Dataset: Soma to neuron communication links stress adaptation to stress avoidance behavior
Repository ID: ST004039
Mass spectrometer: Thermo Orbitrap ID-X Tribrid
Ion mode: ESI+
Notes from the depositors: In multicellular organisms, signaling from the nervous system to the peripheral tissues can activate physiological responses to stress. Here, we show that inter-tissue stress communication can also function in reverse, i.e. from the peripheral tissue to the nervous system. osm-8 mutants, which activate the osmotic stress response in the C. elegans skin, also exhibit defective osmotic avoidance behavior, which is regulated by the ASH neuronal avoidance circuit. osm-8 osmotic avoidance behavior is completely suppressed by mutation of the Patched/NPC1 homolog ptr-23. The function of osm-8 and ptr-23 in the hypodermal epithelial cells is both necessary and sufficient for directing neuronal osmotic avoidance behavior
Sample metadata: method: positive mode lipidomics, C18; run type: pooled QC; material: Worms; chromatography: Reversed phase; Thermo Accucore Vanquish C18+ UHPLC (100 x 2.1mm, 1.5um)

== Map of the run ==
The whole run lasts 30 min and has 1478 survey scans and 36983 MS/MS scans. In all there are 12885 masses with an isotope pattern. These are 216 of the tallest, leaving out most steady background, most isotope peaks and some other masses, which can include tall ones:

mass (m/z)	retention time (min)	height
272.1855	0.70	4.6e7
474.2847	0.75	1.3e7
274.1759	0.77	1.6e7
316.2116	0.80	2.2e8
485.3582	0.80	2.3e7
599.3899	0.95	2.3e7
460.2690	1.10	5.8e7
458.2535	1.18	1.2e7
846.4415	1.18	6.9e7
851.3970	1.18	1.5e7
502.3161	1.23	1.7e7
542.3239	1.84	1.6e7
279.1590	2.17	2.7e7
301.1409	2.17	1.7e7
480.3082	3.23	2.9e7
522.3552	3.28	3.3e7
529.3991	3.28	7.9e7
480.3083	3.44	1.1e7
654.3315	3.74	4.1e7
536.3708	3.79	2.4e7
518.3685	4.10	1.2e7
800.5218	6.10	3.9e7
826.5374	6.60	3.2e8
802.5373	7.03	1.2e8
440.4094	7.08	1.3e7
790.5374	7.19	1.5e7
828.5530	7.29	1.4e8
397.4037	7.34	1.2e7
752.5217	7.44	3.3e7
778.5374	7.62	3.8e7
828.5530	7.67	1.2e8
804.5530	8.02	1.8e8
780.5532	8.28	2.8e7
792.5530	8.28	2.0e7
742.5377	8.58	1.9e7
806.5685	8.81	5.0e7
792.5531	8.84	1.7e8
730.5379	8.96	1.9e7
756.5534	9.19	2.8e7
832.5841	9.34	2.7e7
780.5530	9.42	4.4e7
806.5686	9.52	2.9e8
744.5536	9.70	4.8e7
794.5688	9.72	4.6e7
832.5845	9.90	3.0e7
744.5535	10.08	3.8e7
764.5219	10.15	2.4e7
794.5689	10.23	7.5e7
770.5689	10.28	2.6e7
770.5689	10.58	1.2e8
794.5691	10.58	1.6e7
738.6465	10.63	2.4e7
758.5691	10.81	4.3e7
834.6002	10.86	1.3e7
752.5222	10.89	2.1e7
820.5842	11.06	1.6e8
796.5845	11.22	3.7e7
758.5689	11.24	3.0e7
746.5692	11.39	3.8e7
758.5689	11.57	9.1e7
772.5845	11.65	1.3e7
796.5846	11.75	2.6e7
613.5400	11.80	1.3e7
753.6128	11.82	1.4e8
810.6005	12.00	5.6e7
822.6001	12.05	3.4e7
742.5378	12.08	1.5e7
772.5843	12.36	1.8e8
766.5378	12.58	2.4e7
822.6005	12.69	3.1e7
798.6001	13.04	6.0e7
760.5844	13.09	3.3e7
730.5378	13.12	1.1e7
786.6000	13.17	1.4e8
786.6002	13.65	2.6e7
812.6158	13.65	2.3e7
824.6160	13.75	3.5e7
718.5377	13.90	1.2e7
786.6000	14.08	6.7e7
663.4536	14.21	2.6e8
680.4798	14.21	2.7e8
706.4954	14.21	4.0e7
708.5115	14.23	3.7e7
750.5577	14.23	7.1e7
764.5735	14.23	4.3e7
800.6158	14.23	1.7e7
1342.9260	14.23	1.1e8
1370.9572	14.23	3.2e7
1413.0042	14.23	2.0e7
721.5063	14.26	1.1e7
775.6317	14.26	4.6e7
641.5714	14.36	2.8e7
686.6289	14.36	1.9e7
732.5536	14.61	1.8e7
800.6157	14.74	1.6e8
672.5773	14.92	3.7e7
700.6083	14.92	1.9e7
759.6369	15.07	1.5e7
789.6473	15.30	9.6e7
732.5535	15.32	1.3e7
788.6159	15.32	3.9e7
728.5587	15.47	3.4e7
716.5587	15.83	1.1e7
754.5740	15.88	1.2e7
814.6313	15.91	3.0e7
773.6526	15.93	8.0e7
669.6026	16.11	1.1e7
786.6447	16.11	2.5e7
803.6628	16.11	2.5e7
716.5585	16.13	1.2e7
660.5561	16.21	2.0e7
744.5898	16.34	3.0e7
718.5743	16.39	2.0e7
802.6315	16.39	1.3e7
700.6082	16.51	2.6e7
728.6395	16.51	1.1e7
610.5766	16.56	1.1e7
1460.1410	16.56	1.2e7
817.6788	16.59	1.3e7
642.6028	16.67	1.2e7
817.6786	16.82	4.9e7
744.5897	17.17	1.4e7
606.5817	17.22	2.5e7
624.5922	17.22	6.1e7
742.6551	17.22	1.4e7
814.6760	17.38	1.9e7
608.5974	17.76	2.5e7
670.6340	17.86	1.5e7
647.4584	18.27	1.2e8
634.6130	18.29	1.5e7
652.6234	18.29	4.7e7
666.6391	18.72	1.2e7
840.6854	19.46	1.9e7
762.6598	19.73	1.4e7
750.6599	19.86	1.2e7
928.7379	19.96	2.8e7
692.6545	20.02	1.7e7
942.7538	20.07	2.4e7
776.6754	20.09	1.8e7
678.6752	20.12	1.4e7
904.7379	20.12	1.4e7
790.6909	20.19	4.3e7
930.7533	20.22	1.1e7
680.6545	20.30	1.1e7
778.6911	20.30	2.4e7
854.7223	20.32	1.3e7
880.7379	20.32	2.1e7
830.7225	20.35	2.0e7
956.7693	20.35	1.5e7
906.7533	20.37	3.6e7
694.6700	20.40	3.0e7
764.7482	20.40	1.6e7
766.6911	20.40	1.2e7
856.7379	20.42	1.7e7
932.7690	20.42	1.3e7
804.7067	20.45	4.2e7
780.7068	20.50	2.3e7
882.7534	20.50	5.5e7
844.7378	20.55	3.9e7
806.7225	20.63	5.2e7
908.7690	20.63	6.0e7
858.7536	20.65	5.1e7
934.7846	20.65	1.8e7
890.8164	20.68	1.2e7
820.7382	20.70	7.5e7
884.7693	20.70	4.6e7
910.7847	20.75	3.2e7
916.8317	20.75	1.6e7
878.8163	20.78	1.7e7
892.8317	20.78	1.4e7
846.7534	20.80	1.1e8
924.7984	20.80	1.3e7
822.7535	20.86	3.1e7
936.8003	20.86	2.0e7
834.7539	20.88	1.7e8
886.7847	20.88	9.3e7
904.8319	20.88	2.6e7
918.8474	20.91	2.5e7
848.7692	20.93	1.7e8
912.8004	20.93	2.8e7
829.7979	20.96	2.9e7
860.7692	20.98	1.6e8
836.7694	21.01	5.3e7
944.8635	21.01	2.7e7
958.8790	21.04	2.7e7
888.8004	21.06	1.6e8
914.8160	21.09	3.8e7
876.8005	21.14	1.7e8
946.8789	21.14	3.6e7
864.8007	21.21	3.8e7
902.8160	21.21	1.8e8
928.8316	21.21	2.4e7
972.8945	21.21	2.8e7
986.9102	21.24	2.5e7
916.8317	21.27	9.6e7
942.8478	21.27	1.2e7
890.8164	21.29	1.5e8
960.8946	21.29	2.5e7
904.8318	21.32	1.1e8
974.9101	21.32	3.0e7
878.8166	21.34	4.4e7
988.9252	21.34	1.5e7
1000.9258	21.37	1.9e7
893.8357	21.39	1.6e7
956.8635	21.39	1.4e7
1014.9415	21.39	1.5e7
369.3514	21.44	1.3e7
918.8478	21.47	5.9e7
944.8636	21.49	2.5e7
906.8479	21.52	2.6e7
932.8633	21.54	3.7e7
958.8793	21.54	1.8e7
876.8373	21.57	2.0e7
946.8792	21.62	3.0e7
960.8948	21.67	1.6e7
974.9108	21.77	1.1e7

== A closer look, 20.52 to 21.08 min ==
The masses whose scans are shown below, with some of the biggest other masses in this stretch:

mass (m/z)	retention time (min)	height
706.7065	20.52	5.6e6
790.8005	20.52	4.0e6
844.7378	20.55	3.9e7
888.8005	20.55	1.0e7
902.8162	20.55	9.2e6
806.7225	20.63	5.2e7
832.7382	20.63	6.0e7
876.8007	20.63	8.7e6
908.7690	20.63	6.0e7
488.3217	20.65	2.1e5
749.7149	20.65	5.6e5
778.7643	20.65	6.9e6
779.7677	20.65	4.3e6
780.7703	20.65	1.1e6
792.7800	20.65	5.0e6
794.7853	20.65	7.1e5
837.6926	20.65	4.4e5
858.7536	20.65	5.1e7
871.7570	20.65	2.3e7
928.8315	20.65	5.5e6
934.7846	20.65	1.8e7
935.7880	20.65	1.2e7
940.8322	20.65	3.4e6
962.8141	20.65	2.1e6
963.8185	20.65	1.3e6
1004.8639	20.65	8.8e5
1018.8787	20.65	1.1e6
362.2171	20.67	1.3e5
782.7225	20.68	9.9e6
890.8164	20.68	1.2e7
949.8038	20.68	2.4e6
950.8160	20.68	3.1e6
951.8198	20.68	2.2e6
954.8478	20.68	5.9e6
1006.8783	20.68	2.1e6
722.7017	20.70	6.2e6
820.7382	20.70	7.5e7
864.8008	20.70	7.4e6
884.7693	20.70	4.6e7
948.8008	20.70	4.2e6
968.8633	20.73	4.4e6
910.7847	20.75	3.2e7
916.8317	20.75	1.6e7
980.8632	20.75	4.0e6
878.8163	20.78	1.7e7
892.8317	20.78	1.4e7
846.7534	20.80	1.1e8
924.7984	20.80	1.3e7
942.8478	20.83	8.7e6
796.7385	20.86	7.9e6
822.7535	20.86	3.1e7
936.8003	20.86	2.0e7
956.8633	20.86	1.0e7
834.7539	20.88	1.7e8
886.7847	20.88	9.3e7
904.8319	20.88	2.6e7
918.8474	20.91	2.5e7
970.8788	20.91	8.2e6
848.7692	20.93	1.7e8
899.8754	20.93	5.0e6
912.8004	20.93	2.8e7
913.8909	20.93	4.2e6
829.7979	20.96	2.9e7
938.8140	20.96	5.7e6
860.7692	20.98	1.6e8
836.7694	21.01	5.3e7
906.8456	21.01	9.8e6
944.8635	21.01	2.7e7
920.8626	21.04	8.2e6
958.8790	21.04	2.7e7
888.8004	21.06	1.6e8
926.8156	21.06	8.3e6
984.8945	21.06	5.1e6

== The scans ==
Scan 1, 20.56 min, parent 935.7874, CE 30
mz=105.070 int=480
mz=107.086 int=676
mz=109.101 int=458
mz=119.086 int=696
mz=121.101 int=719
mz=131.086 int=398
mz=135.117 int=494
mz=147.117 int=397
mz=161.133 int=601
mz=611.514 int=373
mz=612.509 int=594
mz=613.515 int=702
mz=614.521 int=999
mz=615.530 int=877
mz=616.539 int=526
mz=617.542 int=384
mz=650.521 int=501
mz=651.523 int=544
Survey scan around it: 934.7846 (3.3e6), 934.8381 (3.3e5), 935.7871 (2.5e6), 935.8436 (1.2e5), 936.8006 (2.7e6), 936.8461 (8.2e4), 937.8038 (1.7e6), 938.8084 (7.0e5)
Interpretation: Ion formula C60H104NO6+; adduct and structure open. The selected precursor is its M+1 isotope peak.

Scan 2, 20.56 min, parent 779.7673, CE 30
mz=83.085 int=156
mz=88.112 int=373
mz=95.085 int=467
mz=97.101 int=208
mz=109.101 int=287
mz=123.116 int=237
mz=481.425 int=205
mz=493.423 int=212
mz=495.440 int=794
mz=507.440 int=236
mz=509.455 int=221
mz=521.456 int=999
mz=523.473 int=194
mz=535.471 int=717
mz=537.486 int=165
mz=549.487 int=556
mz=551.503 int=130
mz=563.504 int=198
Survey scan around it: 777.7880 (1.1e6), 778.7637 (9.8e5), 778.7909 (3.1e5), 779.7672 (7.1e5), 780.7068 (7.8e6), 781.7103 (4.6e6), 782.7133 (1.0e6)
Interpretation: Tentative composition C50H100NO4+. The selected precursor is its M+1 isotope peak.

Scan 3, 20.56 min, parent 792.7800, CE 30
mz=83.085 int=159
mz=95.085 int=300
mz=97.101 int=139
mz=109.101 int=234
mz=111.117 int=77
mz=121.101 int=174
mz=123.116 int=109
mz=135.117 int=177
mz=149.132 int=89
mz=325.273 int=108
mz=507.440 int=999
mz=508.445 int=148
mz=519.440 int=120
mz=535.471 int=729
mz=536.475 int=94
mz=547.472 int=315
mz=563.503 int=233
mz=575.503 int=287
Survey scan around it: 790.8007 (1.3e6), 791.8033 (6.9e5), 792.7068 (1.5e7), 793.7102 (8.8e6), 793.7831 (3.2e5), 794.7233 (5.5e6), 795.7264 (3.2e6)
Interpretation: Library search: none. No formula scored well. Fragments with one fitting formula: 149.132 C11H17+, 135.117 C10H15+, 123.116 C9H15+, 121.101 C9H13+, 111.117 C8H15+, 109.101 C8H13+, 97.101 C7H13+, 95.085 C7H11+, 83.085 C6H11+. The spectrum may be mixed.

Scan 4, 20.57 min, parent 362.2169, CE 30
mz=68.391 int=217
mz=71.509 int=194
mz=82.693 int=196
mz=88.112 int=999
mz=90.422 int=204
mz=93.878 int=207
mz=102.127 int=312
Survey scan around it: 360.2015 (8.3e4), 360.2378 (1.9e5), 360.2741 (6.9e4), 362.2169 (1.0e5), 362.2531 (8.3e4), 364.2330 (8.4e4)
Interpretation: Tentative composition C17H32NO7+. This scan alone may not settle the call.
Annotated peaks: 102.127: C6H16N+; 88.112: C5H14N+

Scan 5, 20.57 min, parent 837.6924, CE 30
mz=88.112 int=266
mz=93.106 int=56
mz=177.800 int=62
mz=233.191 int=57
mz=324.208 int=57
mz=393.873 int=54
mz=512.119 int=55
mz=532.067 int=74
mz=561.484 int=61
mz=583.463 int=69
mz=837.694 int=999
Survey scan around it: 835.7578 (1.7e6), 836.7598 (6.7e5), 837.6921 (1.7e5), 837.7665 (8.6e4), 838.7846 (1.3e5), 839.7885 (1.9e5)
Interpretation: Tentative composition C52H94NaO6+. Another ion of the same compound would help confirm this.

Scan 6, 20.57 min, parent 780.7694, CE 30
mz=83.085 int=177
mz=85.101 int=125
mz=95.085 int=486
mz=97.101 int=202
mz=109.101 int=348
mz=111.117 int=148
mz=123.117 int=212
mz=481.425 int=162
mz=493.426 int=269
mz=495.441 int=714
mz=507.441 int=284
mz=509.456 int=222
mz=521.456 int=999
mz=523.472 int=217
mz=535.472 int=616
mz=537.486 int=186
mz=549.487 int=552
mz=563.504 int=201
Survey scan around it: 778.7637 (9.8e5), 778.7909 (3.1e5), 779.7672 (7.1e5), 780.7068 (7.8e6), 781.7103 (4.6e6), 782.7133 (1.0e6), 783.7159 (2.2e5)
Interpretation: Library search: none. No formula scored well. Fragments with one fitting formula: 123.117 C9H15+, 111.117 C8H15+, 109.101 C8H13+, 97.101 C7H13+, 95.085 C7H11+, 85.101 C6H13+, 83.085 C6H11+. The spectrum may be mixed.

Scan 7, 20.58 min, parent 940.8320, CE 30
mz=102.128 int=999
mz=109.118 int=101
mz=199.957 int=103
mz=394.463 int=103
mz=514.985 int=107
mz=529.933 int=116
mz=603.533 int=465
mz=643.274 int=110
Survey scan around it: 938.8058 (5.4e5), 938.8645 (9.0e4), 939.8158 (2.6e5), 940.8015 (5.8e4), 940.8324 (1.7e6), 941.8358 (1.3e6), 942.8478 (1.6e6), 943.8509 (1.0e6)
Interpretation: Tentative composition C60H110NO6+.
Annotated peaks: 603.533: C39H71O4+

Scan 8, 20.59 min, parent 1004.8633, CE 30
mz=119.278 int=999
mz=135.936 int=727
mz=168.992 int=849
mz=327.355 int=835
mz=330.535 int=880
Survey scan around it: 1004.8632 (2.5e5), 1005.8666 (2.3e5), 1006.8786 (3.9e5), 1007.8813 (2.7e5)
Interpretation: Tentative composition C65H114NO6+. This scan alone may not settle the call. Much of the strong signal is not assigned to this ion.

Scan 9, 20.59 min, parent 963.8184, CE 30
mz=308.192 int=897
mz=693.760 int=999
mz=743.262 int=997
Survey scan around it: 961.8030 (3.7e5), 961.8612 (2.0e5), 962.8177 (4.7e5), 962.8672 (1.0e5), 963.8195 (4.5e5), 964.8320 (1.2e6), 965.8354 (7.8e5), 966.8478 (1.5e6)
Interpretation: Tentative composition C62H108NO6+. The selected precursor is its M+1 isotope peak.

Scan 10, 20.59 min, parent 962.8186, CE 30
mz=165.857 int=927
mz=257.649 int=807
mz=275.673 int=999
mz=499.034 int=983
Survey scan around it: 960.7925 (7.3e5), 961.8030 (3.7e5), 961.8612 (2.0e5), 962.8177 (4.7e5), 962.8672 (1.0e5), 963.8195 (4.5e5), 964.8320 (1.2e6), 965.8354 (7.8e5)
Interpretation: Tentative composition C62H108NO6+. This scan alone may not settle the call. Much of the strong signal is not assigned to this ion.

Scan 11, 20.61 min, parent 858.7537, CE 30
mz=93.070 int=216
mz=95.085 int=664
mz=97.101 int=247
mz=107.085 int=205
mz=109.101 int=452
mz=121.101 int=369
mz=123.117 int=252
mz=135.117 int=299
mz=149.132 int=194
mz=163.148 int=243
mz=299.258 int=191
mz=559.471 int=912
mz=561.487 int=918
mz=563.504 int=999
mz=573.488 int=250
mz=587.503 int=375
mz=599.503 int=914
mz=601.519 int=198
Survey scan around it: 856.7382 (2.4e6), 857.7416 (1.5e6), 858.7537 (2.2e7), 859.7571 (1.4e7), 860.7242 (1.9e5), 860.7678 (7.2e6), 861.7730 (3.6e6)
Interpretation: triacylglycerol; TG 51:4; C54H96O6; [M+NH4]+.
Annotated peaks: 601.519: C39H69O4+; 599.503: C39H67O4+; 587.503: C38H67O4+; 573.488: C37H65O4+; 563.504: C36H67O4+; 561.487: C36H65O4+; 559.471: C36H63O4+; 299.258: C18H35O3+; 163.148: C12H19+; 149.132: C11H17+; 135.117: C10H15+; 123.117: C9H15+; 121.101: C9H13+; 109.101: C8H13+; 107.085: C8H11+; 97.101: C7H13+; 95.085: C7H11+; 93.070: C7H9+

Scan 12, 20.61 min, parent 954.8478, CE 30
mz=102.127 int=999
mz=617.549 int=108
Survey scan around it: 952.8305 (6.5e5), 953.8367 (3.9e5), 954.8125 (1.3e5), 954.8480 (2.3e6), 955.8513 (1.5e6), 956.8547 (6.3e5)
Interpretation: Ion formula C61H112NO6+; adduct and structure open.
Annotated peaks: 617.549: C40H73O4+

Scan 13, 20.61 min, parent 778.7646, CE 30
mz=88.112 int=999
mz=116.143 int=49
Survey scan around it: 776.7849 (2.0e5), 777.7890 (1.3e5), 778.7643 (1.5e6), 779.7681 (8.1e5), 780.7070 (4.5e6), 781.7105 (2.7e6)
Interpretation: Tentative composition C50H100NO4+. This scan alone may not settle the call.

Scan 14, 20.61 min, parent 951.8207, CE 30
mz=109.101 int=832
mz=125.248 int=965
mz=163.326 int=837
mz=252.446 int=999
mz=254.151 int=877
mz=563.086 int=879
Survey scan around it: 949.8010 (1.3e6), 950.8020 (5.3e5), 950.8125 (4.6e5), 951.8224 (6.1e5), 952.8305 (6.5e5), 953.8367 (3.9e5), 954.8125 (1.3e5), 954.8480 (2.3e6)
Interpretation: Tentative composition C61H108NO6+. The selected precursor is its M+1 isotope peak.

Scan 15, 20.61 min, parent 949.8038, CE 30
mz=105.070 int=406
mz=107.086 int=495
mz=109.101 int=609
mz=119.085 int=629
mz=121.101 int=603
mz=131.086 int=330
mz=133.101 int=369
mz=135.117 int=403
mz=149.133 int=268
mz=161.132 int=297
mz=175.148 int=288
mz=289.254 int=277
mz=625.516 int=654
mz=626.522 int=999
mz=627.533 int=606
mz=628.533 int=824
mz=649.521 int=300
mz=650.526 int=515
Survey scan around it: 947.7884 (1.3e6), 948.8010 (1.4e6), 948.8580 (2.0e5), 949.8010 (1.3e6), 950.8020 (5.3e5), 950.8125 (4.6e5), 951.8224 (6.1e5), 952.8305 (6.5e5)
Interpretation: Ion formula C61H106NO6+; adduct and structure open. The selected precursor is its M+1 isotope peak.

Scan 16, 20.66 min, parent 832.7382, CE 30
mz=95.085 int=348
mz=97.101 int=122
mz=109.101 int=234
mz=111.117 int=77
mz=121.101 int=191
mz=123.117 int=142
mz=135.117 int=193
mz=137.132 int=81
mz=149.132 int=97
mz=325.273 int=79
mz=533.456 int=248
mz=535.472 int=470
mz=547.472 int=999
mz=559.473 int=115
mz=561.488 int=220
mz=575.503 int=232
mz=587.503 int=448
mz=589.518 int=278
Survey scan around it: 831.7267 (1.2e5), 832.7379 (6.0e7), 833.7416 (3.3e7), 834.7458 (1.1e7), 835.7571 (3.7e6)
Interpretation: [M+NH4]+ of TG 49:3, C52H94O6 (rule-based lipid annotation). Only the total of carbons and double bonds is known.
Annotated peaks: 589.518: C38H69O4+; 587.503: C38H67O4+; 575.503: C37H67O4+; 561.488: C36H65O4+; 547.472: C35H63O4+; 535.472: C34H63O4+; 533.456: C34H61O4+; 325.273: C20H37O3+; 149.132: C11H17+; 137.132: C10H17+; 135.117: C10H15+; 123.117: C9H15+; 121.101: C9H13+; 111.117: C8H15+; 109.101: C8H13+; 97.101: C7H13+; 95.085: C7H11+

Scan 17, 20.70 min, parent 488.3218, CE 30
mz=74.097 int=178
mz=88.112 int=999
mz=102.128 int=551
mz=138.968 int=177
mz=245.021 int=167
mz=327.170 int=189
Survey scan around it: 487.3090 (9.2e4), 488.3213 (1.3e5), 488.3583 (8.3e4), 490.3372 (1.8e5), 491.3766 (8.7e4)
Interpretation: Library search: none. No formula scored well. Fragments with one fitting formula: 102.128 C6H16N+, 88.112 C5H14N+, 74.097 C4H12N+.

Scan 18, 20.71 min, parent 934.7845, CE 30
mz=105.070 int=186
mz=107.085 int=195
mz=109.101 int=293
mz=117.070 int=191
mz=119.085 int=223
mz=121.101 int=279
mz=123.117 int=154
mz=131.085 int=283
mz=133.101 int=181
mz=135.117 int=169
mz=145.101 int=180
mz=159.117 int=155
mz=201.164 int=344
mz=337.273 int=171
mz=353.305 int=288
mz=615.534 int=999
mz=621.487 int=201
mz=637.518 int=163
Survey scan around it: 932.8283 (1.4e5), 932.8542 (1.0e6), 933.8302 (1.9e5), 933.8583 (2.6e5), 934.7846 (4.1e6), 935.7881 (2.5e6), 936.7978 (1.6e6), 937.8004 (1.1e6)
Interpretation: C60H104NO6+; most likely C60H100O6 as [M+NH4]+. No structure assigned.
Annotated peaks: 637.518: C42H69O4+; 621.487: C41H65O4+; 615.534: C40H71O4+; 353.305: C22H41O3+; 337.273: C21H37O3+; 201.164: C15H21+; 159.117: C12H15+; 145.101: C11H13+; 135.117: C10H15+; 133.101: C10H13+; 131.085: C10H11+; 123.117: C9H15+; 121.101: C9H13+; 119.085: C9H11+; 117.070: C9H9+; 109.101: C8H13+; 107.085: C8H11+; 105.070: C8H9+

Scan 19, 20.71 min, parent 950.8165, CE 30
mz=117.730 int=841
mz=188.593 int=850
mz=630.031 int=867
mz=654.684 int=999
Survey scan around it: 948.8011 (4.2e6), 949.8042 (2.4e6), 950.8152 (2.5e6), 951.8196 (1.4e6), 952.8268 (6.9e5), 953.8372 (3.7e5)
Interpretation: Ion formula C59H109NNaO6+; adduct and structure open. Another ion of the same compound would help confirm this. Much of the strong signal is not assigned to this ion.

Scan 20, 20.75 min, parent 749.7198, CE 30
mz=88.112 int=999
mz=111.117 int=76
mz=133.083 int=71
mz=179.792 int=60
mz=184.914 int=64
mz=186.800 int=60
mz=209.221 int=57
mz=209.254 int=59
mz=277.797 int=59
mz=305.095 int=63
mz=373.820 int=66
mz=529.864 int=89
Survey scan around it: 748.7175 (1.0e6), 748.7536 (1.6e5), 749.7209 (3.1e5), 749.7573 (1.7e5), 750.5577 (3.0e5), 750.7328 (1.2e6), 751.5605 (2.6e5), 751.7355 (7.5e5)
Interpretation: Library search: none. No formula scored well. Fragments with one fitting formula: 111.117 C8H15+, 88.112 C5H14N+.

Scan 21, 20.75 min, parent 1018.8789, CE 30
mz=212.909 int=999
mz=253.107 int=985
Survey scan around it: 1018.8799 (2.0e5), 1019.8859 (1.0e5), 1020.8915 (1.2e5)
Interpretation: Tentative composition C66H116NO6+. This scan alone may not settle the call. Much of the strong signal is not assigned to this ion.

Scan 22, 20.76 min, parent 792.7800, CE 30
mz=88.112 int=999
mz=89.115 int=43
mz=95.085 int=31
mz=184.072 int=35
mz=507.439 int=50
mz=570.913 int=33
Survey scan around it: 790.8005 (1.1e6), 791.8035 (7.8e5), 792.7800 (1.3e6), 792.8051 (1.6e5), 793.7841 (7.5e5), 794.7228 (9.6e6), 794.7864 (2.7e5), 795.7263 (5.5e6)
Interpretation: Tentative composition C51H102NO4+. This scan alone may not settle the call.

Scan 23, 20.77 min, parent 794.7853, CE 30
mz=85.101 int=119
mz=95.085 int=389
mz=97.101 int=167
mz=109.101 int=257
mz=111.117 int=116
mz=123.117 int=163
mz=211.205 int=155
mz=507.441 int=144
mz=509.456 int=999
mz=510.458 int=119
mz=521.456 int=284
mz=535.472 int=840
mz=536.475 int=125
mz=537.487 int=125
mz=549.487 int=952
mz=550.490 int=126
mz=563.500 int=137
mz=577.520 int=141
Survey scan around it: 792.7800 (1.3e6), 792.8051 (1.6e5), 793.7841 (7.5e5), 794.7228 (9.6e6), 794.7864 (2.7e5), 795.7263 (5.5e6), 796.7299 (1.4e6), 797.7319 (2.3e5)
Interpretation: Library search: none. No formula scored well. Fragments with one fitting formula: 123.117 C9H15+, 111.117 C8H15+, 109.101 C8H13+, 97.101 C7H13+, 95.085 C7H11+, 85.101 C6H13+. The spectrum may be mixed.

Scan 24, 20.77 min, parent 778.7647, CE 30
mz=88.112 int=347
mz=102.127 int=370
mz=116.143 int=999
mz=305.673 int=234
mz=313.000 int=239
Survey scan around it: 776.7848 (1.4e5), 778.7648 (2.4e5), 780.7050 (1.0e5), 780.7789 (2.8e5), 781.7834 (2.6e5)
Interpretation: Tentative composition C50H100NO4+.

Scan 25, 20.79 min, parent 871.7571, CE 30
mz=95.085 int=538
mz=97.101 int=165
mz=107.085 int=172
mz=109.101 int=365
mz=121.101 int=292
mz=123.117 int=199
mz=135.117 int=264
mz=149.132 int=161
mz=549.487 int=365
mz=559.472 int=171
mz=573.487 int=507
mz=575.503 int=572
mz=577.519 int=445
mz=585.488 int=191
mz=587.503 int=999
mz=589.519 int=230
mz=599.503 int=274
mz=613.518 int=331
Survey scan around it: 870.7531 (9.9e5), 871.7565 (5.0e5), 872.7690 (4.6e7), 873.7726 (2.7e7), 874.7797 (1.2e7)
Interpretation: Tentative composition C55H100NO6+.

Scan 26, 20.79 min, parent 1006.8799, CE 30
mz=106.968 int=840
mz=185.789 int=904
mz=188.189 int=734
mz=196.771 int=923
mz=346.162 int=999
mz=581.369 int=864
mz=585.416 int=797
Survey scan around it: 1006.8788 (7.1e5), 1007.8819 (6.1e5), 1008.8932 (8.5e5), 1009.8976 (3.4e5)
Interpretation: Tentative composition C65H116NO6+. Much of the strong signal is not assigned to this ion.

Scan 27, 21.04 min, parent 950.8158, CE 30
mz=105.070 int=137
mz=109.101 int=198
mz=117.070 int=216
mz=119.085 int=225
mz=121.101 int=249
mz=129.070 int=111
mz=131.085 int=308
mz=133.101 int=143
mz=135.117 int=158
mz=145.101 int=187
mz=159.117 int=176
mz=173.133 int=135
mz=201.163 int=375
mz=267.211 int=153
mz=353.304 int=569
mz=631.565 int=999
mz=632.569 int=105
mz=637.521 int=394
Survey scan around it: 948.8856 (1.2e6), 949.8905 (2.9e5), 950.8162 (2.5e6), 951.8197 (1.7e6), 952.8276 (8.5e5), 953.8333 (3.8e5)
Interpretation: C61H108NO6+; most likely C61H104O6 as [M+NH4]+. No structure assigned. Class: Glycerolipids.
Annotated peaks: 631.565: C41H75O4+; 353.304: C22H41O3+; 201.163: C15H21+; 173.133: C13H17+; 159.117: C12H15+; 145.101: C11H13+; 135.117: C10H15+; 133.101: C10H13+; 131.085: C10H11+; 129.070: C10H9+; 121.101: C9H13+; 119.085: C9H11+; 117.070: C9H9+; 109.101: C8H13+; 105.070: C8H9+

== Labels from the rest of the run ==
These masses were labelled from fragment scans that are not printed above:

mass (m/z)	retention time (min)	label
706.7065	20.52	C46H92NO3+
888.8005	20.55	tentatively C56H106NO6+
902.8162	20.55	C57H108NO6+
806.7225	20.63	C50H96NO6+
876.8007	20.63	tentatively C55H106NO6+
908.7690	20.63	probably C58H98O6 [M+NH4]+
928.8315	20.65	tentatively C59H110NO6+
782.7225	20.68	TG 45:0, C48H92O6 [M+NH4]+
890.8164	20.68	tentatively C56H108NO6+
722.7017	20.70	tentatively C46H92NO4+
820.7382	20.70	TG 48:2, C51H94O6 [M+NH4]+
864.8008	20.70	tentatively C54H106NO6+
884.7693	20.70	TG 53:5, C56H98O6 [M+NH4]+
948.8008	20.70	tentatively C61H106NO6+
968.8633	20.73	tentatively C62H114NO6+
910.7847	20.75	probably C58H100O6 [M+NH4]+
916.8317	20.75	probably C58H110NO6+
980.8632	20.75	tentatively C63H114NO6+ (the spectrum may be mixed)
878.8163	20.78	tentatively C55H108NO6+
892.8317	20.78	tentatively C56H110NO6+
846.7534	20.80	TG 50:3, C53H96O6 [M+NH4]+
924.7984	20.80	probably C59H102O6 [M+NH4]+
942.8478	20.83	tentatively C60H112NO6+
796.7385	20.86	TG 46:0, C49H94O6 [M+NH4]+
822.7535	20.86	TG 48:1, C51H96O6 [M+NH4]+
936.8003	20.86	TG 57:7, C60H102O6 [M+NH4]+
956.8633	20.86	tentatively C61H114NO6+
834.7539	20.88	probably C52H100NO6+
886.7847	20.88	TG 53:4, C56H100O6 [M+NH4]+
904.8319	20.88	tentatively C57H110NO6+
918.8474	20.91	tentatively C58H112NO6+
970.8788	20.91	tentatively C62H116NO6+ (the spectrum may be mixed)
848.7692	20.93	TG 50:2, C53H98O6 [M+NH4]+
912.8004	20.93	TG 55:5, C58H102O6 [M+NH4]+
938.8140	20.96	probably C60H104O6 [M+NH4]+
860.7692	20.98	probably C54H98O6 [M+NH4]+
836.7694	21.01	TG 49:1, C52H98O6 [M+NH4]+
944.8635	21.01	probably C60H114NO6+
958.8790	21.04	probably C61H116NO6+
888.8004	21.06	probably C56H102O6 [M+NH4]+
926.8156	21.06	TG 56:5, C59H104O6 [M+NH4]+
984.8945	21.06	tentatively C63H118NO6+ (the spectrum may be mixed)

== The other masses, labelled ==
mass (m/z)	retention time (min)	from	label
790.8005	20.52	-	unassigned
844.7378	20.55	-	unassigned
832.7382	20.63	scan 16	TG 49:3, C52H94O6 [M+NH4]+
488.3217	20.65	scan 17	unassigned
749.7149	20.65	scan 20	unassigned
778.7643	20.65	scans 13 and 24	tentatively C50H100NO4+
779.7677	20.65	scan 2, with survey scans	probably an isotope peak of 778.7643
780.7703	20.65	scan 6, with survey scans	probably an isotope peak of 778.7643
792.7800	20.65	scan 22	tentatively C51H102NO4+
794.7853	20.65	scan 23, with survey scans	probably an isotope peak of 792.7800
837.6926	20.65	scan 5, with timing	probably [M+Na]+ of the molecule that gives 832.7382 (TG 49:3)
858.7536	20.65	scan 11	TG 51:4, C54H96O6 [M+NH4]+
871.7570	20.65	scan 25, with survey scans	probably an isotope peak of 870.7535
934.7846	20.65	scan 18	probably C60H100O6 [M+NH4]+
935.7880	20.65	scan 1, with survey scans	probably an isotope peak of 934.7846
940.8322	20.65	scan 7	tentatively C60H110NO6+
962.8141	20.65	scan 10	tentatively C62H108NO6+ (the spectrum may be mixed)
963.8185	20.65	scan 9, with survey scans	probably an isotope peak of 962.8141
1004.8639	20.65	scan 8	tentatively C65H114NO6+ (the spectrum may be mixed)
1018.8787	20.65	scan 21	tentatively C66H116NO6+ (the spectrum may be mixed)
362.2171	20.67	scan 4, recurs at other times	tentatively C17H32NO7+ (perhaps background, or a peak's tail)
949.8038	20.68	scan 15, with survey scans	probably an isotope peak of 948.8008
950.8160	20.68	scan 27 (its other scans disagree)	probably C61H104O6 [M+NH4]+
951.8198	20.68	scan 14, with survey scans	probably an isotope peak of 950.8160
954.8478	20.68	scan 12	C61H112NO6+
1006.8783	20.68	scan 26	tentatively C65H116NO6+ (the spectrum may be mixed)
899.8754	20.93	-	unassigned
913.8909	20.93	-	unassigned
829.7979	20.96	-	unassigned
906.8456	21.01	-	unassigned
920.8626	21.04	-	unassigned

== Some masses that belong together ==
- At 20.63 min, 2 masses probably come from one molecule, TG 49:3 (C52H94O6): 832.7382 [M+NH4]+ and 837.6926 [M+Na]+.